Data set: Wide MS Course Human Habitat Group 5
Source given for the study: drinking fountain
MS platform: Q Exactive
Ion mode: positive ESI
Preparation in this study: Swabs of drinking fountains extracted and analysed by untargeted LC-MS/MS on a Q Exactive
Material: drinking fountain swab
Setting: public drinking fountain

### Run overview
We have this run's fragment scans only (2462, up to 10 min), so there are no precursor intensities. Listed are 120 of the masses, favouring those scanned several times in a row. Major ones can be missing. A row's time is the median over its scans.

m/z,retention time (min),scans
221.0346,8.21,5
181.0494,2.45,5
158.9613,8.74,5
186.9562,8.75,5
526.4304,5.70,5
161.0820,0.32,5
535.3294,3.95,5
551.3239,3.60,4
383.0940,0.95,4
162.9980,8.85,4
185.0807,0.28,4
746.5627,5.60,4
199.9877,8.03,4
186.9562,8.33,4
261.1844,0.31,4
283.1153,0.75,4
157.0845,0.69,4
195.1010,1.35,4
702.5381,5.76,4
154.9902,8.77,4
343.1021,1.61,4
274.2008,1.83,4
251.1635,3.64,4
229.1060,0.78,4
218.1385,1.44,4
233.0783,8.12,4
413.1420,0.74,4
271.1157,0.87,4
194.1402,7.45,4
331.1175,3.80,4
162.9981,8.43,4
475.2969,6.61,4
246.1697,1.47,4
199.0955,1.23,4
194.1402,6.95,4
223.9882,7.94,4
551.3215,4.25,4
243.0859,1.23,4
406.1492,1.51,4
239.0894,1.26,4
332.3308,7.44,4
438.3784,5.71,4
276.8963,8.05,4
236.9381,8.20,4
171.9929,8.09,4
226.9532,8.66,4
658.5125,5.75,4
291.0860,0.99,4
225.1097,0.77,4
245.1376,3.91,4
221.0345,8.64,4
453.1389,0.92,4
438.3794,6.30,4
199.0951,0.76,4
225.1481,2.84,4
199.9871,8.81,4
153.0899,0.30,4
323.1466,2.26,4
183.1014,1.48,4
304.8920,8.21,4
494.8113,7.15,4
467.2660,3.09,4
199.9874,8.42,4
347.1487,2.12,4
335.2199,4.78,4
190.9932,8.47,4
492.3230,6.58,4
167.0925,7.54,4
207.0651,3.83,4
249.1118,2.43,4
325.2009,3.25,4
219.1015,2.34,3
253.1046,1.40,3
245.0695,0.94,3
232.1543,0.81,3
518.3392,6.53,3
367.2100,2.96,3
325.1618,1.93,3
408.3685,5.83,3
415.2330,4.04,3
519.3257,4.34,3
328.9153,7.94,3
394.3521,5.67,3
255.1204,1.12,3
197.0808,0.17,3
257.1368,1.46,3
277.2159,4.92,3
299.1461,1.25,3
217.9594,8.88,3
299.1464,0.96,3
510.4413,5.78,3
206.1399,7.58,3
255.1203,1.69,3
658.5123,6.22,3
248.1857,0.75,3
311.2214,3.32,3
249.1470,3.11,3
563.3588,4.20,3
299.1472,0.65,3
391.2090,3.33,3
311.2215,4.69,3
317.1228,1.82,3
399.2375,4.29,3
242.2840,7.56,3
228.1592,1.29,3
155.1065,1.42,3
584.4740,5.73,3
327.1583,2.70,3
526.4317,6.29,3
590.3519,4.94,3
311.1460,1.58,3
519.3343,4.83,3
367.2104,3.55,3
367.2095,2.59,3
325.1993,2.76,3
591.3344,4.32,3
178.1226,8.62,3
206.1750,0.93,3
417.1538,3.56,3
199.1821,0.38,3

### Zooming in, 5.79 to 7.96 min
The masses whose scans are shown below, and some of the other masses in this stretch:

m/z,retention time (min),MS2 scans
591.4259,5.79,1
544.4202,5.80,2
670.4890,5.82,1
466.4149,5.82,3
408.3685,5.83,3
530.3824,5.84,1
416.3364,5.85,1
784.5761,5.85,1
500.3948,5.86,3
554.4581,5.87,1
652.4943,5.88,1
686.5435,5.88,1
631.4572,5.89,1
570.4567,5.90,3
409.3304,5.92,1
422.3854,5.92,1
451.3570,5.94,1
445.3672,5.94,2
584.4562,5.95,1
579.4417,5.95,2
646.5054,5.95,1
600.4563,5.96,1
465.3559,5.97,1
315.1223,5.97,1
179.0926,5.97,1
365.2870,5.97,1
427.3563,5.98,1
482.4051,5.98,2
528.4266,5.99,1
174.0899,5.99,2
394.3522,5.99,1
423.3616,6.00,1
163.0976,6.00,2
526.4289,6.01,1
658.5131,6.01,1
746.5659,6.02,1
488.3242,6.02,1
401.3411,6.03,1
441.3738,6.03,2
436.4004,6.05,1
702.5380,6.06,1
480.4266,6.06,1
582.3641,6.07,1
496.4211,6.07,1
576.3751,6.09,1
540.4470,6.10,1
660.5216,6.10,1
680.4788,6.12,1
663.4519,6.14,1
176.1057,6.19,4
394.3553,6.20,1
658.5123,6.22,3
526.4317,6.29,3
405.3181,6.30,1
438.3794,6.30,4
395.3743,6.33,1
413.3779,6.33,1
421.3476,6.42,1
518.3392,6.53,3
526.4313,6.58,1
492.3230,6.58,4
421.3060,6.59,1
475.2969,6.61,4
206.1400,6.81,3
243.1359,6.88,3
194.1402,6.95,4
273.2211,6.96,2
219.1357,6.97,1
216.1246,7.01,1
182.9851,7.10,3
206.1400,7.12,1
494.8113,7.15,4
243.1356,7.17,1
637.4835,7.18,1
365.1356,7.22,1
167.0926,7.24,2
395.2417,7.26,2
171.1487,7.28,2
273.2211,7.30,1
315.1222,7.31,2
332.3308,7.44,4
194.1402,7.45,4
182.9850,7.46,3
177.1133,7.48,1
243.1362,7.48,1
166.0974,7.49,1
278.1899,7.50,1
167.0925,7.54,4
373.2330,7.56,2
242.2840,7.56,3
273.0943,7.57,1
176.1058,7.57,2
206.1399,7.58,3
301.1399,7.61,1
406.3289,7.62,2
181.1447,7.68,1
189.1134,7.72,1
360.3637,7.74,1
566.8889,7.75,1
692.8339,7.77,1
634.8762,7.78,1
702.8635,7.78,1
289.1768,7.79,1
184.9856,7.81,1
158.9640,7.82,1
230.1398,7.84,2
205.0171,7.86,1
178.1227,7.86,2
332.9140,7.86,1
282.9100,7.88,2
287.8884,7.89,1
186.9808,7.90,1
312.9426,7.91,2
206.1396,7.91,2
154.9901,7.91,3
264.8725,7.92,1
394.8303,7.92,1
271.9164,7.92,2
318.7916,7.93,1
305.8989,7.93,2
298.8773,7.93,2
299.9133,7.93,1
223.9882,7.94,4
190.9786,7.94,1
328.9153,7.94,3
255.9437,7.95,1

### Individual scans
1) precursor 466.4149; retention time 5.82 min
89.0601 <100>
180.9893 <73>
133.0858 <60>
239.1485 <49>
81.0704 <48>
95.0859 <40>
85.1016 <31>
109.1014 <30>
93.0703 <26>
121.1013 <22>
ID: Small ions: 109.1014 C8H13+, 95.0859 C7H11+, 93.0703 C7H9+, 89.0601 C4H9O2+, 85.1016 C6H13+, 81.0704 C6H9+. Possible markers: 89.0601 (polyethylene glycol unit).

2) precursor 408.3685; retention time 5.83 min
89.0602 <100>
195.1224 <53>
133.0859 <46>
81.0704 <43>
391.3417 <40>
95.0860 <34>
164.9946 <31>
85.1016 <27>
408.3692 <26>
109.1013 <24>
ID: Tentatively 2-[2-[2-(2-tetradecoxyethoxy)ethoxy]ethoxy]ethanol, CCCCCCCCCCCCCCOCCOCCOCCOCCO or a related isomer (C22H46O5, [M+NH4]+). Confidence 0.63. Likely class: Organooxygen compounds. A better scan would help confirm this.
Peaks: 81.0704 = C6H9+; 85.1016 = C6H13+; 95.0860 = C7H11+; 109.1013 = C8H13+; 195.1224 = C8H19O5+; 391.3417 = C22H47O5+ (NH3 lost); 408.3692 = C22H50NO5+ precursor

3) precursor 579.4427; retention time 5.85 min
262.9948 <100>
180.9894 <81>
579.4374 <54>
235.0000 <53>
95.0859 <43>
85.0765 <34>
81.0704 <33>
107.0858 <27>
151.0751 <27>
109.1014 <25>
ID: Small ions: 109.1014 C8H13+, 107.0858 C8H11+, 95.0859 C7H11+, 85.0765 C4H9N2+, 81.0704 C6H9+.

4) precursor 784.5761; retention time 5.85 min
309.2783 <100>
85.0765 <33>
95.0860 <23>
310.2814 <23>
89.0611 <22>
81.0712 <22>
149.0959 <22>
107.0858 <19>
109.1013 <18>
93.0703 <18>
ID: Small ions: 109.1013 C8H13+, 107.0858 C8H11+, 95.0860 C7H11+, 93.0703 C7H9+, 85.0765 C4H9N2+.

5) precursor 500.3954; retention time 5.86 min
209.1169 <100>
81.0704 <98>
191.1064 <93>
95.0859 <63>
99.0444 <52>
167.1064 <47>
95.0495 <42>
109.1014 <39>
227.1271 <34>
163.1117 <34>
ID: C28H54NO6+; most likely C28H50O6 as [M+NH4]+. No structure assigned. Confidence 0.76.
Peaks: 81.0704 = C6H9+; 95.0495 = C6H7O+; 95.0859 = C7H11+; 99.0444 = C5H7O2+; 109.1014 = C8H13+; 163.1117 = C11H15O+; 167.1064 = C10H15O2+; 191.1064 = C12H15O2+; 209.1169 = C12H17O3+; 227.1271 = C12H19O4+

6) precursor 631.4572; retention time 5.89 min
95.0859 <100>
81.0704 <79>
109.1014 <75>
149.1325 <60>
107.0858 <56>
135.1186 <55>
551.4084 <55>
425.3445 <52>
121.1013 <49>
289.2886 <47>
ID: Small ions: 149.1325 C11H17+, 109.1014 C8H13+, 107.0858 C8H11+, 95.0859 C7H11+, 81.0704 C6H9+.

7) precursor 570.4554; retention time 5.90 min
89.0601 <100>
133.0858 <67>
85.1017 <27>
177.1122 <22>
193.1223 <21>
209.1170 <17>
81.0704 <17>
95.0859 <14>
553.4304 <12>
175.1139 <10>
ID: Tentative composition C29H64NO9+. The call may need more than this one scan. Confidence 0.60.
Peaks: 81.0704 = C6H9+; 85.1017 = C6H13+; 89.0601 = C4H9O2+; 95.0859 = C7H11+; 177.1122 = C8H17O4+; 193.1223 = C12H17O2+; 209.1170 = C12H17O3+; 553.4304 = C29H61O9+ (NH3 lost)
Ranked candidates for C29H60O9 [M+NH4]+: CCCCCCCCCCCCCOCCOCCOCCOCCOCCOCCOCCOCCO: 0.10; CC(C)CCCCCCCCCCOCCOCCOCCOCCOCCOCCOCCOCCO: 0.03; other: 0.87

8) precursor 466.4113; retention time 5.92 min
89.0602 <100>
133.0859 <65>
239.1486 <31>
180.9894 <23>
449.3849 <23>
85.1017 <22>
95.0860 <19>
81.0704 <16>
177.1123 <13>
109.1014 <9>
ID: C25H56NO6+; most likely C25H52O6 as [M+NH4]+. No structure assigned. A better scan would help confirm this. Confidence 0.80.
Peaks: 81.0704 = C6H9+; 85.1017 = C6H13+; 95.0860 = C7H11+; 109.1014 = C8H13+; 239.1486 = C10H23O6+; 449.3849 = C25H53O6+ (NH3 lost)
Ranked candidates for C25H52O6 [M+NH4]+: CCCCCCCCCCCCOCCOCCOCC(C)OCC(C)OCC(C)O (in silico): 0.08; CCCCCCCCCCCCOCC(C)OCC(C)OCC(C)OCCOCCO: 0.04; other: 0.88

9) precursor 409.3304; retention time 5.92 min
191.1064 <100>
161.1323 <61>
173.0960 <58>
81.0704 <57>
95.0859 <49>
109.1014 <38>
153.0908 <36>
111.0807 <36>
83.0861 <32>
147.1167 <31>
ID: Ion formula C25H45O4+; adduct and structure open. A better scan would help confirm this. Confidence 0.93.
Peaks: 81.0704 = C6H9+; 83.0861 = C6H11+; 95.0859 = C7H11+; 109.1014 = C8H13+; 111.0807 = C7H11O+; 147.1167 = C11H15+; 161.1323 = C12H17+; 173.0960 = C12H13O+; 191.1064 = C12H15O2+

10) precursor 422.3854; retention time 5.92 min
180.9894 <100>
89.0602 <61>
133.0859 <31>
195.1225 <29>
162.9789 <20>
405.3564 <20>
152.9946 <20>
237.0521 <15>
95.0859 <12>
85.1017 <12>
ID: Tentative composition C23H52NO5+. Confidence 0.85.
Peaks: 85.1017 = C6H13+; 95.0859 = C7H11+; 195.1225 = C8H19O5+; 405.3564 = C23H49O5+ (NH3 lost)

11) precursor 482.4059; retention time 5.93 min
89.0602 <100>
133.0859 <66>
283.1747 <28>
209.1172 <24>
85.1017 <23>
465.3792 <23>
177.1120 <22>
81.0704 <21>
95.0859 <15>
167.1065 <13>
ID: C25H56NO7+; most likely C25H52O7 as [M+NH4]+. No structure assigned. Confidence 0.88. Likely class: Organooxygen compounds. A better scan would help confirm this.
Peaks: 81.0704 = C6H9+; 85.1017 = C6H13+; 95.0859 = C7H11+; 167.1065 = C10H15O2+; 209.1172 = C12H17O3+; 283.1747 = C12H27O7+ (C13H29N lost); 465.3792 = C25H53O7+ (NH3 lost)
Ranked candidates for C25H52O7 [M+NH4]+: CCCCCCCCCCCCCOCCOCCOCCOCCOCCOCCO: 0.29; CC(C)CCCCCCCCCCOCCOCCOCCOCCOCCOCCO: 0.07; other: 0.64

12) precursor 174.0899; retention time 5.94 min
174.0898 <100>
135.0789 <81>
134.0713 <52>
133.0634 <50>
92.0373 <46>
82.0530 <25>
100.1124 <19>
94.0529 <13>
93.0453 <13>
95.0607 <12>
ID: Small ions: 134.0713 C7H8N3+, 95.0607 C5H7N2+.

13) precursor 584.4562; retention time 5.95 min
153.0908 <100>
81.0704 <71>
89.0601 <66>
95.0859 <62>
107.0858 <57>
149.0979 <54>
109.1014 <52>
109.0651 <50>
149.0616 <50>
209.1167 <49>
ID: Small ions: 109.1014 C8H13+, 109.0651 C7H9O+, 107.0858 C8H11+, 95.0859 C7H11+, 89.0601 C4H9O2+, 81.0704 C6H9+. Possible markers: 89.0601 (polyethylene glycol unit).

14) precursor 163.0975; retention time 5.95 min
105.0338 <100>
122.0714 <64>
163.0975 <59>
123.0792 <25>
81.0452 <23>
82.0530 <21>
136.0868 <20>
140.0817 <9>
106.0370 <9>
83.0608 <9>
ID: Ion formula C8H11N4+; adduct and structure open. Confidence 1.00.
Peaks: 81.0452 = C4H5N2+ (C4H6N2 lost); 83.0608 = C4H7N2+ (C4H4N2 lost); 122.0714 = C6H8N3+ (C2H3N lost); 136.0868 = C7H10N3+ (HCN lost); 163.0975 = C8H11N4+ precursor

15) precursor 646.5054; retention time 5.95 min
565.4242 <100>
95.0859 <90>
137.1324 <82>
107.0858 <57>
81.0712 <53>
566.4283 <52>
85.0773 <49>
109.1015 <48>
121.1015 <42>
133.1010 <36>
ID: Tentative formulas, best first: C39H68NO6+, score 0.13. Small ions: 137.1324 C10H17+, 109.1015 C8H13+, 107.0858 C8H11+, 95.0859 C7H11+.

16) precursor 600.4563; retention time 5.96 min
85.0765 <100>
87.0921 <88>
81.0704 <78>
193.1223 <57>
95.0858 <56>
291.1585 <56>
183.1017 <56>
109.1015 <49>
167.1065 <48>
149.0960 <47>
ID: Tentative formulas, best first: C32H62N3O7+, score 0.35. Small ions: 109.1015 C8H13+, 95.0858 C7H11+, 87.0921 C4H11N2+, 85.0765 C4H9N2+, 81.0704 C6H9+.

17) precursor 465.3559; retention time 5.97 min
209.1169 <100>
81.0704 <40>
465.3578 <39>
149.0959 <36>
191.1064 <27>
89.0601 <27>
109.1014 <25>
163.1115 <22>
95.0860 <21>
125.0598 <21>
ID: Small ions: 125.0598 C7H9O2+, 109.1014 C8H13+, 95.0860 C7H11+, 89.0601 C4H9O2+, 81.0704 C6H9+. Possible markers: 89.0601 (polyethylene glycol unit).

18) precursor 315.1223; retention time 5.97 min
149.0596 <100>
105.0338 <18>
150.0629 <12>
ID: [M+H]+ of C18H18O5; best candidate, uncertain: Diethylene glycol dibenzoate, O=C(OCCOCCOC(=O)c1ccccc1)c1ccccc1. Confidence 0.57.
Peaks: 105.0338 = C7H5O+; 149.0596 = C9H9O2+ (C9H10O3 lost)
Ranked candidates for C18H18O5 [M+H]+: Diethylene glycol dibenzoate, O=C(OCCOCCOC(=O)c1ccccc1)c1ccccc1: 0.57; other: 0.43

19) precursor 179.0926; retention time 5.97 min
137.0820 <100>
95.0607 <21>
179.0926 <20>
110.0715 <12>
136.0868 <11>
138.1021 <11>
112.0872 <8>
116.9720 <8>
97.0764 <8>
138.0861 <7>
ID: C8H11N4O+; most likely C8H10N4O as [M+H]+. No structure assigned. Confidence 0.84.
Peaks: 95.0607 = C5H7N2+ (C3H4N2O lost); 97.0764 = C5H9N2+ (C3H2N2O lost); 110.0715 = C5H8N3+ (C3H3NO lost); 112.0872 = C5H10N3+ (C3HNO lost); 136.0868 = C7H10N3+ (HNCO lost); 137.0820 = C6H9N4+ (C2H2O lost); 179.0926 = C8H11N4O+ precursor

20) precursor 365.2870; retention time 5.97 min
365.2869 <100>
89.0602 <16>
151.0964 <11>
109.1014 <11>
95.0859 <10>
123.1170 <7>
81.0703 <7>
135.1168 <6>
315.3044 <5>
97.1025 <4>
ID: Small ions: 135.1168 C10H15+, 123.1170 C9H15+, 109.1014 C8H13+, 95.0859 C7H11+, 89.0602 C4H9O2+, 81.0703 C6H9+. Possible markers: 89.0602 (polyethylene glycol unit).

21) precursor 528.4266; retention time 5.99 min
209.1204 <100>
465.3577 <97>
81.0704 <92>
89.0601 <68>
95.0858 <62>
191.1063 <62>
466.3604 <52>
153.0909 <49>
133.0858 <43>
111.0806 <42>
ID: Tentative formulas, best first: C30H58NO6+, score 0.61. If C30H58NO6+: peaks explained: 465.3577 C28H49O5+, 191.1063 C12H15O2+, 111.0806 C7H11O+, 95.0858 C7H11+, 81.0704 C6H9+.

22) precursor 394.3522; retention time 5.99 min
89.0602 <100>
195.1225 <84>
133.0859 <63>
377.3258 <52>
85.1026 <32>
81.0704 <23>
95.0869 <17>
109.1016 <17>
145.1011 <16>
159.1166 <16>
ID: Tentative composition C21H48NO5+. A better scan would help confirm this. Confidence 0.81.
Peaks: 81.0704 = C6H9+; 109.1016 = C8H13+; 145.1011 = C11H13+; 159.1166 = C12H15+; 195.1225 = C8H19O5+ (C13H29N lost); 377.3258 = C21H45O5+ (NH3 lost)
Ranked candidates for C21H44O5 [M+NH4]+: 2-[2-[2-(2-tridecoxyethoxy)ethoxy]ethoxy]ethanol, CCCCCCCCCCCCCOCCOCCOCCOCCO: 0.21; 2-[2-[2-[2-(11-methyldodecoxy)ethoxy]ethoxy]ethoxy]ethanol, CC(C)CCCCCCCCCCOCCOCCOCCOCCO: 0.03; other: 0.76

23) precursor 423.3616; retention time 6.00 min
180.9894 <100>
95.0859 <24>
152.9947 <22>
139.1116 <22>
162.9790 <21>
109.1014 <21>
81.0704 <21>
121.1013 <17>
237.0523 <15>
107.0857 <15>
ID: Ion formula C30H47O+; adduct and structure open. Confidence 0.94. Likely class: Prenol lipids.
Peaks: 81.0704 = C6H9+; 95.0859 = C7H11+; 107.0857 = C8H11+; 109.1014 = C8H13+; 139.1116 = C9H15O+

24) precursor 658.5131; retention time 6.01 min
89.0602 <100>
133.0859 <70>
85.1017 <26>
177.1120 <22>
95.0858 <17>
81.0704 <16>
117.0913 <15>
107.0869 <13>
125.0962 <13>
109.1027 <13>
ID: Tentative composition C33H72NO11+. Confidence 0.56.
Peaks: 81.0704 = C6H9+; 85.1017 = C6H13+; 89.0602 = C4H9O2+; 95.0858 = C7H11+; 117.0913 = C6H13O2+; 177.1120 = C8H17O4+
Ranked candidates for C33H68O11 [M+NH4]+: C13-Alcohol-10-ethoxylate, CCCCCCCCCCCCCOCCOCCOCCOCCOCCOCCOCCOCCOCCOCCO: 0.25; CC(C)CCCCCCCCCCOCCOCCOCCOCCOCCOCCOCCOCCOCCOCCO: 0.03; other: 0.72

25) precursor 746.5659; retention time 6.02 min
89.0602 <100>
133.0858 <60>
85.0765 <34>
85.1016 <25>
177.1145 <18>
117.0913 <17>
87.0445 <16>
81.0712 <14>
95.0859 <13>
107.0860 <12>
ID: Tentative composition C37H80NO13+. A better scan would help confirm this. Confidence 0.71.
Peaks: 85.1016 = C6H13+; 87.0445 = C4H7O2+; 89.0602 = C4H9O2+; 95.0859 = C7H11+; 107.0860 = C8H11+; 117.0913 = C6H13O2+; 177.1145 = C11H15NO+•
Ranked candidates for C37H76O13 [M+NH4]+: CCCCCCCCCCCCCOCCOCCOCCOCCOCCOCCOCCOCCOCCOCCOCCOCCO: 0.13; other: 0.87

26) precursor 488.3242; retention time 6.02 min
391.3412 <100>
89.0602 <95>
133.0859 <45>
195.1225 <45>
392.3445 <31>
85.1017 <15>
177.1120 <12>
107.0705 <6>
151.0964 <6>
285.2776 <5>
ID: [M+NH4]+ of C22H46O8S; probably CCCCCCCCCCCCCCOCCOCCOCCOCCOS(=O)(=O)O or a near isomer. Confidence 0.73. Likely class: Organic sulfuric acids and derivatives.
Peaks: 85.1017 = C6H13+; 89.0602 = C4H9O2+; 107.0705 = C4H11O3+; 151.0964 = C6H15O4+; 177.1120 = C8H17O4+; 195.1225 = C8H19O5+; 391.3412 = C22H47O5+ (H3NO3S lost)

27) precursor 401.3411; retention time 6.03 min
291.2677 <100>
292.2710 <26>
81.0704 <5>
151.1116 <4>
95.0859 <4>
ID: Tentative composition C27H45O2+. Confidence 0.64.
Peaks: 81.0704 = C6H9+; 95.0859 = C7H11+; 151.1116 = C10H15O+; 291.2677 = C20H35O+ (C7H10O lost)

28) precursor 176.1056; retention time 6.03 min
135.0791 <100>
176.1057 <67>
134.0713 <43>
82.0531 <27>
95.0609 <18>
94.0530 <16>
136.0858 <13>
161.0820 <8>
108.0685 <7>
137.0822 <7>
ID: Small ions: 134.0713 C7H8N3+.

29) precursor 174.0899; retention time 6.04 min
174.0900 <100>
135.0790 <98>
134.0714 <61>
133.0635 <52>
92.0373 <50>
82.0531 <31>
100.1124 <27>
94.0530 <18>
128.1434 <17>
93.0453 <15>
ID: Small ions: 134.0714 C7H8N3+.

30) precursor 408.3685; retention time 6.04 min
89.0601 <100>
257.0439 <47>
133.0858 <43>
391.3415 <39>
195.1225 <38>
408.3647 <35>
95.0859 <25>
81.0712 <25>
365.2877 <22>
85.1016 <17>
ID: Tentative composition C22H50NO5+. Another ion of the same compound would help confirm this. Confidence 0.70.
Peaks: 85.1016 = C6H13+; 95.0859 = C7H11+; 195.1225 = C8H19O5+; 391.3415 = C22H47O5+ (NH3 lost); 408.3647 = C22H50NO5+ precursor

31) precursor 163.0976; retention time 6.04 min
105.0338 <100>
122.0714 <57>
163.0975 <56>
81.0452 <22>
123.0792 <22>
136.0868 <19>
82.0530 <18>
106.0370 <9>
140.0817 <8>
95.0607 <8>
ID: Ion formula C8H11N4+; adduct and structure open. Confidence 1.00.
Peaks: 81.0452 = C4H5N2+ (C4H6N2 lost); 95.0607 = C5H7N2+ (C3H4N2 lost); 122.0714 = C6H8N3+ (C2H3N lost); 136.0868 = C7H10N3+ (HCN lost); 163.0975 = C8H11N4+ precursor

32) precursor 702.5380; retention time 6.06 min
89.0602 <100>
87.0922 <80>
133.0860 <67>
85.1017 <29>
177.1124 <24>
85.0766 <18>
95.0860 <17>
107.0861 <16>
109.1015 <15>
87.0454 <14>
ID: Tentative composition C35H76NO12+. A better scan would help confirm this. Confidence 0.73.
Peaks: 85.1017 = C6H13+; 89.0602 = C4H9O2+; 95.0860 = C7H11+; 107.0861 = C8H11+; 109.1015 = C8H13+; 177.1124 = C8H17O4+
Ranked candidates for C35H72O12 [M+NH4]+: CCCCCCCCCCCCCOCCOCCOCCOCCOCCOCCOCCOCCOCCOCCOCCO: 0.10; other: 0.90

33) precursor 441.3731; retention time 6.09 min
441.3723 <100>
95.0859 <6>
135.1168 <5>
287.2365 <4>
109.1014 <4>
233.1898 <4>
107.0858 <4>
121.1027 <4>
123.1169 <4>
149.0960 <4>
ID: C30H48O2, seen as [M+H]+. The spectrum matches 11-oxo-alpha-amyrin, CC1CCC2(C)CCC3(C)C(=CC(=O)C4C5(C)CCC(O)C(C)(C)C5CCC43C)C2C1C (MSI level 2). (Lipids and lipid-like molecules / Prenol lipids).
Peaks: 95.0859 = C7H11+; 107.0858 = C8H11+; 109.1014 = C8H13+; 123.1169 = C9H15+; 135.1168 = C10H15+; 233.1898 = C16H25O+; 287.2365 = C20H31O+ (C10H18O lost); 441.3723 = C30H49O2+ precursor

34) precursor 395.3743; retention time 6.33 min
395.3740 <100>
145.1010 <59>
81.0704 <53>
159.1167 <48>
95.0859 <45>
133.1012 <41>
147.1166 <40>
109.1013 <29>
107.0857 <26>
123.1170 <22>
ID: Small ions: 159.1167 C12H15+, 147.1166 C11H15+, 145.1010 C11H13+, 123.1170 C9H15+, 109.1013 C8H13+, 107.0857 C8H11+, 95.0859 C7H11+, 81.0704 C6H9+.

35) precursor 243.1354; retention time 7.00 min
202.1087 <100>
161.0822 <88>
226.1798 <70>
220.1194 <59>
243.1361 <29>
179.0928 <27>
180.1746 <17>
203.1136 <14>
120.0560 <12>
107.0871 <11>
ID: Ion formula C12H15N6+; adduct and structure open. Another ion of the same compound would help confirm this.

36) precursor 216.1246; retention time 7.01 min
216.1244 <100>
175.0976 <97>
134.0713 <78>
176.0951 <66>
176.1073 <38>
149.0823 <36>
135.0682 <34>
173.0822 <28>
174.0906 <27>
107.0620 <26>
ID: Tentative composition C11H14N5+. The call may need more than this one scan.

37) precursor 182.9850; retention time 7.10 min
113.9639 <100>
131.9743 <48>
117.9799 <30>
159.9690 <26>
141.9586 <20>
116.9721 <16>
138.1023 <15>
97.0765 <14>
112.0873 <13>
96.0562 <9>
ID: Reads as inorganic or metal-containing ion. Confidence 0.80.

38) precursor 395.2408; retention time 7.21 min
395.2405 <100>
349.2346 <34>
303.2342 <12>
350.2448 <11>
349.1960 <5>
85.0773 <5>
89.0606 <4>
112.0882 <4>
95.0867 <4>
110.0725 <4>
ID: Tentative composition C20H36NaO6+. A better scan would help confirm this. Confidence 0.71.
Peaks: 89.0606 = C4H9O2+; 349.2346 = C19H34NaO4+ (CH2O2 lost); 395.2405 = C20H36NaO6+ precursor

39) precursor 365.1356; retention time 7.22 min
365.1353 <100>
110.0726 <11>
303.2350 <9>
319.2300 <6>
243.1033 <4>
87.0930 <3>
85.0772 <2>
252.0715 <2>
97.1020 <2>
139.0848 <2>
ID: Tentative composition C20H22NaO5+. Another ion of the same compound would help confirm this.

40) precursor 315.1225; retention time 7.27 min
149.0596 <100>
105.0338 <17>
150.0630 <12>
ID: [M+H]+ of C18H18O5; best candidate, uncertain: Diethylene glycol dibenzoate, O=C(OCCOCCOC(=O)c1ccccc1)c1ccccc1. Confidence 0.57.
Peaks: 105.0338 = C7H5O+; 149.0596 = C9H9O2+ (C9H10O3 lost)
Ranked candidates for C18H18O5 [M+H]+: Diethylene glycol dibenzoate, O=C(OCCOCCOC(=O)c1ccccc1)c1ccccc1: 0.57; other: 0.43

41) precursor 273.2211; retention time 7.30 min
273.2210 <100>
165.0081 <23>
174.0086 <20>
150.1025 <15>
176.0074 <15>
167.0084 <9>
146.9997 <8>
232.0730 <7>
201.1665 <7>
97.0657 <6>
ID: Small ions: 97.0657 C6H9O+.

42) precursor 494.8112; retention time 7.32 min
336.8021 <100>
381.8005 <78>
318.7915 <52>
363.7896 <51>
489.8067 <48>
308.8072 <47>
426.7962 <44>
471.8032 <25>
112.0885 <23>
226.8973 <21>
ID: Reads as inorganic or metal-containing ion. Confidence 0.80.

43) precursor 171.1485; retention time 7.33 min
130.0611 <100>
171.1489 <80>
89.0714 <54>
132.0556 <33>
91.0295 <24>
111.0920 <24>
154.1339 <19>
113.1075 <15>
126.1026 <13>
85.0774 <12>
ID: Tentative composition C9H19N2O+. The call may need more than this one scan.

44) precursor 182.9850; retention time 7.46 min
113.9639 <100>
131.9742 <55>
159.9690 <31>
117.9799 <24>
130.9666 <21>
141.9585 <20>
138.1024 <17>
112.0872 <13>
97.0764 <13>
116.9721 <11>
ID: Reads as inorganic or metal-containing ion. Confidence 0.80.

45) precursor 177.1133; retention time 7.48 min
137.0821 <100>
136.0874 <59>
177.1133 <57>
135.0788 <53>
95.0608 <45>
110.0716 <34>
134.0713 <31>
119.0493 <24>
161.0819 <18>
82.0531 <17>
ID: Ion formula C9H13N4+; adduct and structure open. A better scan would help confirm this. Confidence 0.97.
Peaks: 95.0608 = C5H7N2+ (C4H6N2 lost); 110.0716 = C5H8N3+ (C4H5N lost); 134.0713 = C7H8N3+ (C2H5N lost); 136.0874 = C7H10N3+ (C2H3N lost); 137.0821 = C6H9N4+ (C3H4 lost); 161.0819 = C8H9N4+ (CH4 lost); 177.1133 = C9H13N4+ precursor

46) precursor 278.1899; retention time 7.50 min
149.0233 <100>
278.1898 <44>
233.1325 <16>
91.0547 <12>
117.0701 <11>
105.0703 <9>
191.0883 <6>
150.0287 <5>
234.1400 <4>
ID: Ion formula C20H24N+; adduct and structure open. Much of the strong signal is not assigned to this ion.

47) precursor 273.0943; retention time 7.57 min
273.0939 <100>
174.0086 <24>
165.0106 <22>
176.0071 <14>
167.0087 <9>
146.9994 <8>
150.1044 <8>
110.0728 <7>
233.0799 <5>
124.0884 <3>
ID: Not annotated.

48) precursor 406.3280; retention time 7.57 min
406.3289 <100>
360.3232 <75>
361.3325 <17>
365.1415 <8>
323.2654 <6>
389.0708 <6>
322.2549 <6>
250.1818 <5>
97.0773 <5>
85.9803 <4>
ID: Tentative composition C23H45NNaO3+. A better scan would help confirm this. Confidence 0.77.
Peaks: 360.3232 = C22H43NNaO+ (CH2O2 lost); 406.3289 = C23H45NNaO3+ precursor

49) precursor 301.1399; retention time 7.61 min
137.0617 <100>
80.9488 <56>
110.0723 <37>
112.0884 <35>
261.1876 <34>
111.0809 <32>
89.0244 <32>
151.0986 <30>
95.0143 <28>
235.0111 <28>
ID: Small ions: 111.0809 C7H11O+.

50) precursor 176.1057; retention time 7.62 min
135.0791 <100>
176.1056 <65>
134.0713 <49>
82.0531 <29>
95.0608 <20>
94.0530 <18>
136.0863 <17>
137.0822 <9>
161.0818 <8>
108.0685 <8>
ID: Small ions: 136.0863 C7H10N3+, 134.0713 C7H8N3+.

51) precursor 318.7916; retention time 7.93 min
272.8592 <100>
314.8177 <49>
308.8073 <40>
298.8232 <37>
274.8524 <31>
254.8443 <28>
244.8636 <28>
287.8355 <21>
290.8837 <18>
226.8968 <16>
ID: Reads as inorganic or metal-containing ion. Confidence 0.80.

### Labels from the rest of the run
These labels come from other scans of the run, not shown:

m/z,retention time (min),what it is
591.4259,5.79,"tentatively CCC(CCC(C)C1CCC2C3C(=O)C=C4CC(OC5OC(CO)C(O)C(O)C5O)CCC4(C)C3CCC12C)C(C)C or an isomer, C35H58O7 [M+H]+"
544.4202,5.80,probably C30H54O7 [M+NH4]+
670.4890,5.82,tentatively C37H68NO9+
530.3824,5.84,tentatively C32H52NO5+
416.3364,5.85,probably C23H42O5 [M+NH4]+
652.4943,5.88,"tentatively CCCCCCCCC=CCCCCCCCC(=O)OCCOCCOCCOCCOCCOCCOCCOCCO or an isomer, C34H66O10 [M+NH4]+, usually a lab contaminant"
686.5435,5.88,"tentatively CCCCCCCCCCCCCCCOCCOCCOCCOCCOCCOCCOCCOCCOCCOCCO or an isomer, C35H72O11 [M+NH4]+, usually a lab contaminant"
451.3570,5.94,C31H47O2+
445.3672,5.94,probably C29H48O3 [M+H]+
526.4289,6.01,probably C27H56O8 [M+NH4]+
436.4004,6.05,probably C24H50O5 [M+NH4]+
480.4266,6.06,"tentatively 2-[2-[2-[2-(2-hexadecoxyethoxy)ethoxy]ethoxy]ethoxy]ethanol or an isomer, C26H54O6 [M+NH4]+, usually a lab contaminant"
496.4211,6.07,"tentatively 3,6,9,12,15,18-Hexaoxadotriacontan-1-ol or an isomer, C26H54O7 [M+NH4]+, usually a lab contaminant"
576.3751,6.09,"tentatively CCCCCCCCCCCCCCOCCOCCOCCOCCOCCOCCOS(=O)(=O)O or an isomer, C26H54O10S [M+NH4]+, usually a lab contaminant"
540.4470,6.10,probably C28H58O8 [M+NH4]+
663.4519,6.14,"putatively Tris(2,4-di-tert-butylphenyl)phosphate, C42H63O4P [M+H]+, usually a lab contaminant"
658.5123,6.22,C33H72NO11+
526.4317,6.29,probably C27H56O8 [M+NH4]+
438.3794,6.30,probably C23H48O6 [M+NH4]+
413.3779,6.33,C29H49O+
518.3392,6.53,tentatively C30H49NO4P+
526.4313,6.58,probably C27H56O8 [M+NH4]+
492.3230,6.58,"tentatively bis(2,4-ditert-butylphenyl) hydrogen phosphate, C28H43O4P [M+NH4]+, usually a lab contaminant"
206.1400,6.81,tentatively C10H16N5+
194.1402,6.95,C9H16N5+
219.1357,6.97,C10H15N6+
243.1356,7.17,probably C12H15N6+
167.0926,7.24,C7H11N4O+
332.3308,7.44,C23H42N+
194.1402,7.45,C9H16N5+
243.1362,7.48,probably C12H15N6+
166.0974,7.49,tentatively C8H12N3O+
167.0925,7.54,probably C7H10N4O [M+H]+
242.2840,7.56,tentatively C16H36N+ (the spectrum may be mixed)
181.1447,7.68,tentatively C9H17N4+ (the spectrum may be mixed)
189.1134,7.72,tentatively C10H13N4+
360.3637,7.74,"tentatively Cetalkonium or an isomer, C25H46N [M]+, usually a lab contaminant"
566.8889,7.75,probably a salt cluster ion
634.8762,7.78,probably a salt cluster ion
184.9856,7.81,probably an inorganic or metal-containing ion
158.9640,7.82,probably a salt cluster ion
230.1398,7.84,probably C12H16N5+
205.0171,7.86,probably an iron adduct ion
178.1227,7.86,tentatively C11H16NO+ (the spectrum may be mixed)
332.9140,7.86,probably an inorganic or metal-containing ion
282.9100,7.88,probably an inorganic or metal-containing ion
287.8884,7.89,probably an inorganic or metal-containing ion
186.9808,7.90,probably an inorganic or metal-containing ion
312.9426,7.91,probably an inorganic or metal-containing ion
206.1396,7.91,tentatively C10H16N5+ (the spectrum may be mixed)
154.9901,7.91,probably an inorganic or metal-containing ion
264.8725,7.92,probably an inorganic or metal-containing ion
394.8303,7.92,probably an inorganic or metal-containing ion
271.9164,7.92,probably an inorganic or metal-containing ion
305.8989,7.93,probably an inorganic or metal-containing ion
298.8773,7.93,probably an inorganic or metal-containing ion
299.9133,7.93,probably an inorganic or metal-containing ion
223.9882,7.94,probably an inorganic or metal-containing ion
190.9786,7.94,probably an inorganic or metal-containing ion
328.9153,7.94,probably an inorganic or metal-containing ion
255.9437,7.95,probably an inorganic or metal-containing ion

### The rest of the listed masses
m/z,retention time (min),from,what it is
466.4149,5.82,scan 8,probably C25H52O6 [M+NH4]+
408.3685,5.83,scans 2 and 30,"tentatively 2-[2-[2-(2-tetradecoxyethoxy)ethoxy]ethoxy]ethanol or an isomer, C22H46O5 [M+NH4]+, usually a lab contaminant"
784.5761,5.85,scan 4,unlabelled
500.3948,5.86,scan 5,probably C28H50O6 [M+NH4]+
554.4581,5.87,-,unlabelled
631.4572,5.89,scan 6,unlabelled
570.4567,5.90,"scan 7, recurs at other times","tentatively C29H64NO9+ (perhaps background, or a peak's tail)"
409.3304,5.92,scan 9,probably C25H45O4+
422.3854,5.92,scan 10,tentatively C23H52NO5+
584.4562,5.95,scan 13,unlabelled
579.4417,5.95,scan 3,unlabelled
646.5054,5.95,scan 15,unlabelled
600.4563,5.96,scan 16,unlabelled
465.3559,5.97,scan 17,unlabelled
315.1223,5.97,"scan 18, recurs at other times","tentatively Diethylene glycol dibenzoate, C18H18O5 [M+H]+, usually a lab contaminant (perhaps background, or a peak's tail)"
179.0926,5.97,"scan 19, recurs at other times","probably C8H10N4O [M+H]+ (perhaps background, or a peak's tail)"
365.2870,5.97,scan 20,unlabelled
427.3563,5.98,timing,probably [M+H-H2O]+ of the molecule that gives 445.3672 (C29H48O3)
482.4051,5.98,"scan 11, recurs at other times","probably C25H52O7 [M+NH4]+ (perhaps background, or a peak's tail)"
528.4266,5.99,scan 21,unlabelled
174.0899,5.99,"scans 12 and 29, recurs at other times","unlabelled (perhaps background, or a peak's tail)"
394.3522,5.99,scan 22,tentatively C21H48NO5+
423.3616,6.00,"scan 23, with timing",probably [M+H-H2O]+ of the molecule that gives 441.3738 (putatively 11-oxo-alpha-amyrin)
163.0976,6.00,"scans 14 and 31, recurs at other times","C8H11N4+ (perhaps background, or a peak's tail)"
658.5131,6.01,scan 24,tentatively C33H72NO11+
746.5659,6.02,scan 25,tentatively C37H80NO13+
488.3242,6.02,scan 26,"likely CCCCCCCCCCCCCCOCCOCCOCCOCCOS(=O)(=O)O or an isomer, C22H46O8S [M+NH4]+, usually a lab contaminant"
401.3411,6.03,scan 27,tentatively C27H45O2+
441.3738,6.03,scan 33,"putatively 11-oxo-alpha-amyrin, C30H48O2 [M+H]+"
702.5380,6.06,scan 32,tentatively C35H76NO12+
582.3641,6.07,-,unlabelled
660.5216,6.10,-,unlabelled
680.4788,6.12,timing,"probably [M+NH4]+ of the molecule that gives 663.4519 (putatively Tris(2,4-di-tert-butylphenyl)phosphate), usually a lab contaminant"
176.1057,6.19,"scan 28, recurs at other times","unlabelled (perhaps background, or a peak's tail)"
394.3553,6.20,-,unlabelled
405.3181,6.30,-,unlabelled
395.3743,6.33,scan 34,unlabelled
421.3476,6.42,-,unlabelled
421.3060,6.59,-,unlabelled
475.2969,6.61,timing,"probably [M+H]+ of the molecule that gives 492.3230 (C28H43O4P), usually a lab contaminant"
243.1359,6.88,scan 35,probably C12H15N6+
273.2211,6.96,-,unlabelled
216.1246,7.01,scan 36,tentatively C11H14N5+
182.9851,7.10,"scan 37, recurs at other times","probably an inorganic or metal-containing ion (perhaps background, or a peak's tail)"
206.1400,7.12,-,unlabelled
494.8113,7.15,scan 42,probably an inorganic or metal-containing ion
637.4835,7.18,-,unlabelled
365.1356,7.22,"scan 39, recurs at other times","tentatively C20H22NaO5+ (perhaps background, or a peak's tail)"
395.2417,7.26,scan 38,tentatively C20H36NaO6+
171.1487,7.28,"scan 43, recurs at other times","tentatively C9H19N2O+ (perhaps background, or a peak's tail)"
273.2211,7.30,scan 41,unlabelled
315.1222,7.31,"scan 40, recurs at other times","tentatively Diethylene glycol dibenzoate, C18H18O5 [M+H]+, usually a lab contaminant (perhaps background, or a peak's tail)"
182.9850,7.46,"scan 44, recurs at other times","probably an inorganic or metal-containing ion (perhaps background, or a peak's tail)"
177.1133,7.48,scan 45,probably C9H13N4+
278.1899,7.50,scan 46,probably C20H24N+ (the spectrum may be mixed)
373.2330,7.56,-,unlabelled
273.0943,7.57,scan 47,unlabelled
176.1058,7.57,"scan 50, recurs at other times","unlabelled (perhaps background, or a peak's tail)"
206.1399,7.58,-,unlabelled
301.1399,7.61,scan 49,unlabelled
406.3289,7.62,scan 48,tentatively C23H45NNaO3+
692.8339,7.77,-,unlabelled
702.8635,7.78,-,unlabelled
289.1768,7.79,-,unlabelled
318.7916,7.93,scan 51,probably an inorganic or metal-containing ion

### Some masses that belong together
- At 5.94 min, 2 masses probably come from one molecule, C29H48O3: 445.3672 [M+H]+ and 427.3563 [M+H-H2O]+.
- At 6.03 min, 2 masses probably come from one molecule, putatively 11-oxo-alpha-amyrin (C30H48O2): 441.3738 [M+H]+ and 423.3616 [M+H-H2O]+.
- At 6.14 min, 2 masses probably come from one molecule, putatively Tris(2,4-di-tert-butylphenyl)phosphate (C42H63O4P), usually a lab contaminant: 663.4519 [M+H]+ and 680.4788 [M+NH4]+.
- At 6.58 min, 2 masses probably come from one molecule, tentatively bis(2,4-ditert-butylphenyl) hydrogen phosphate (C28H43O4P), usually a lab contaminant: 492.3230 [M+NH4]+ and 475.2969 [M+H]+.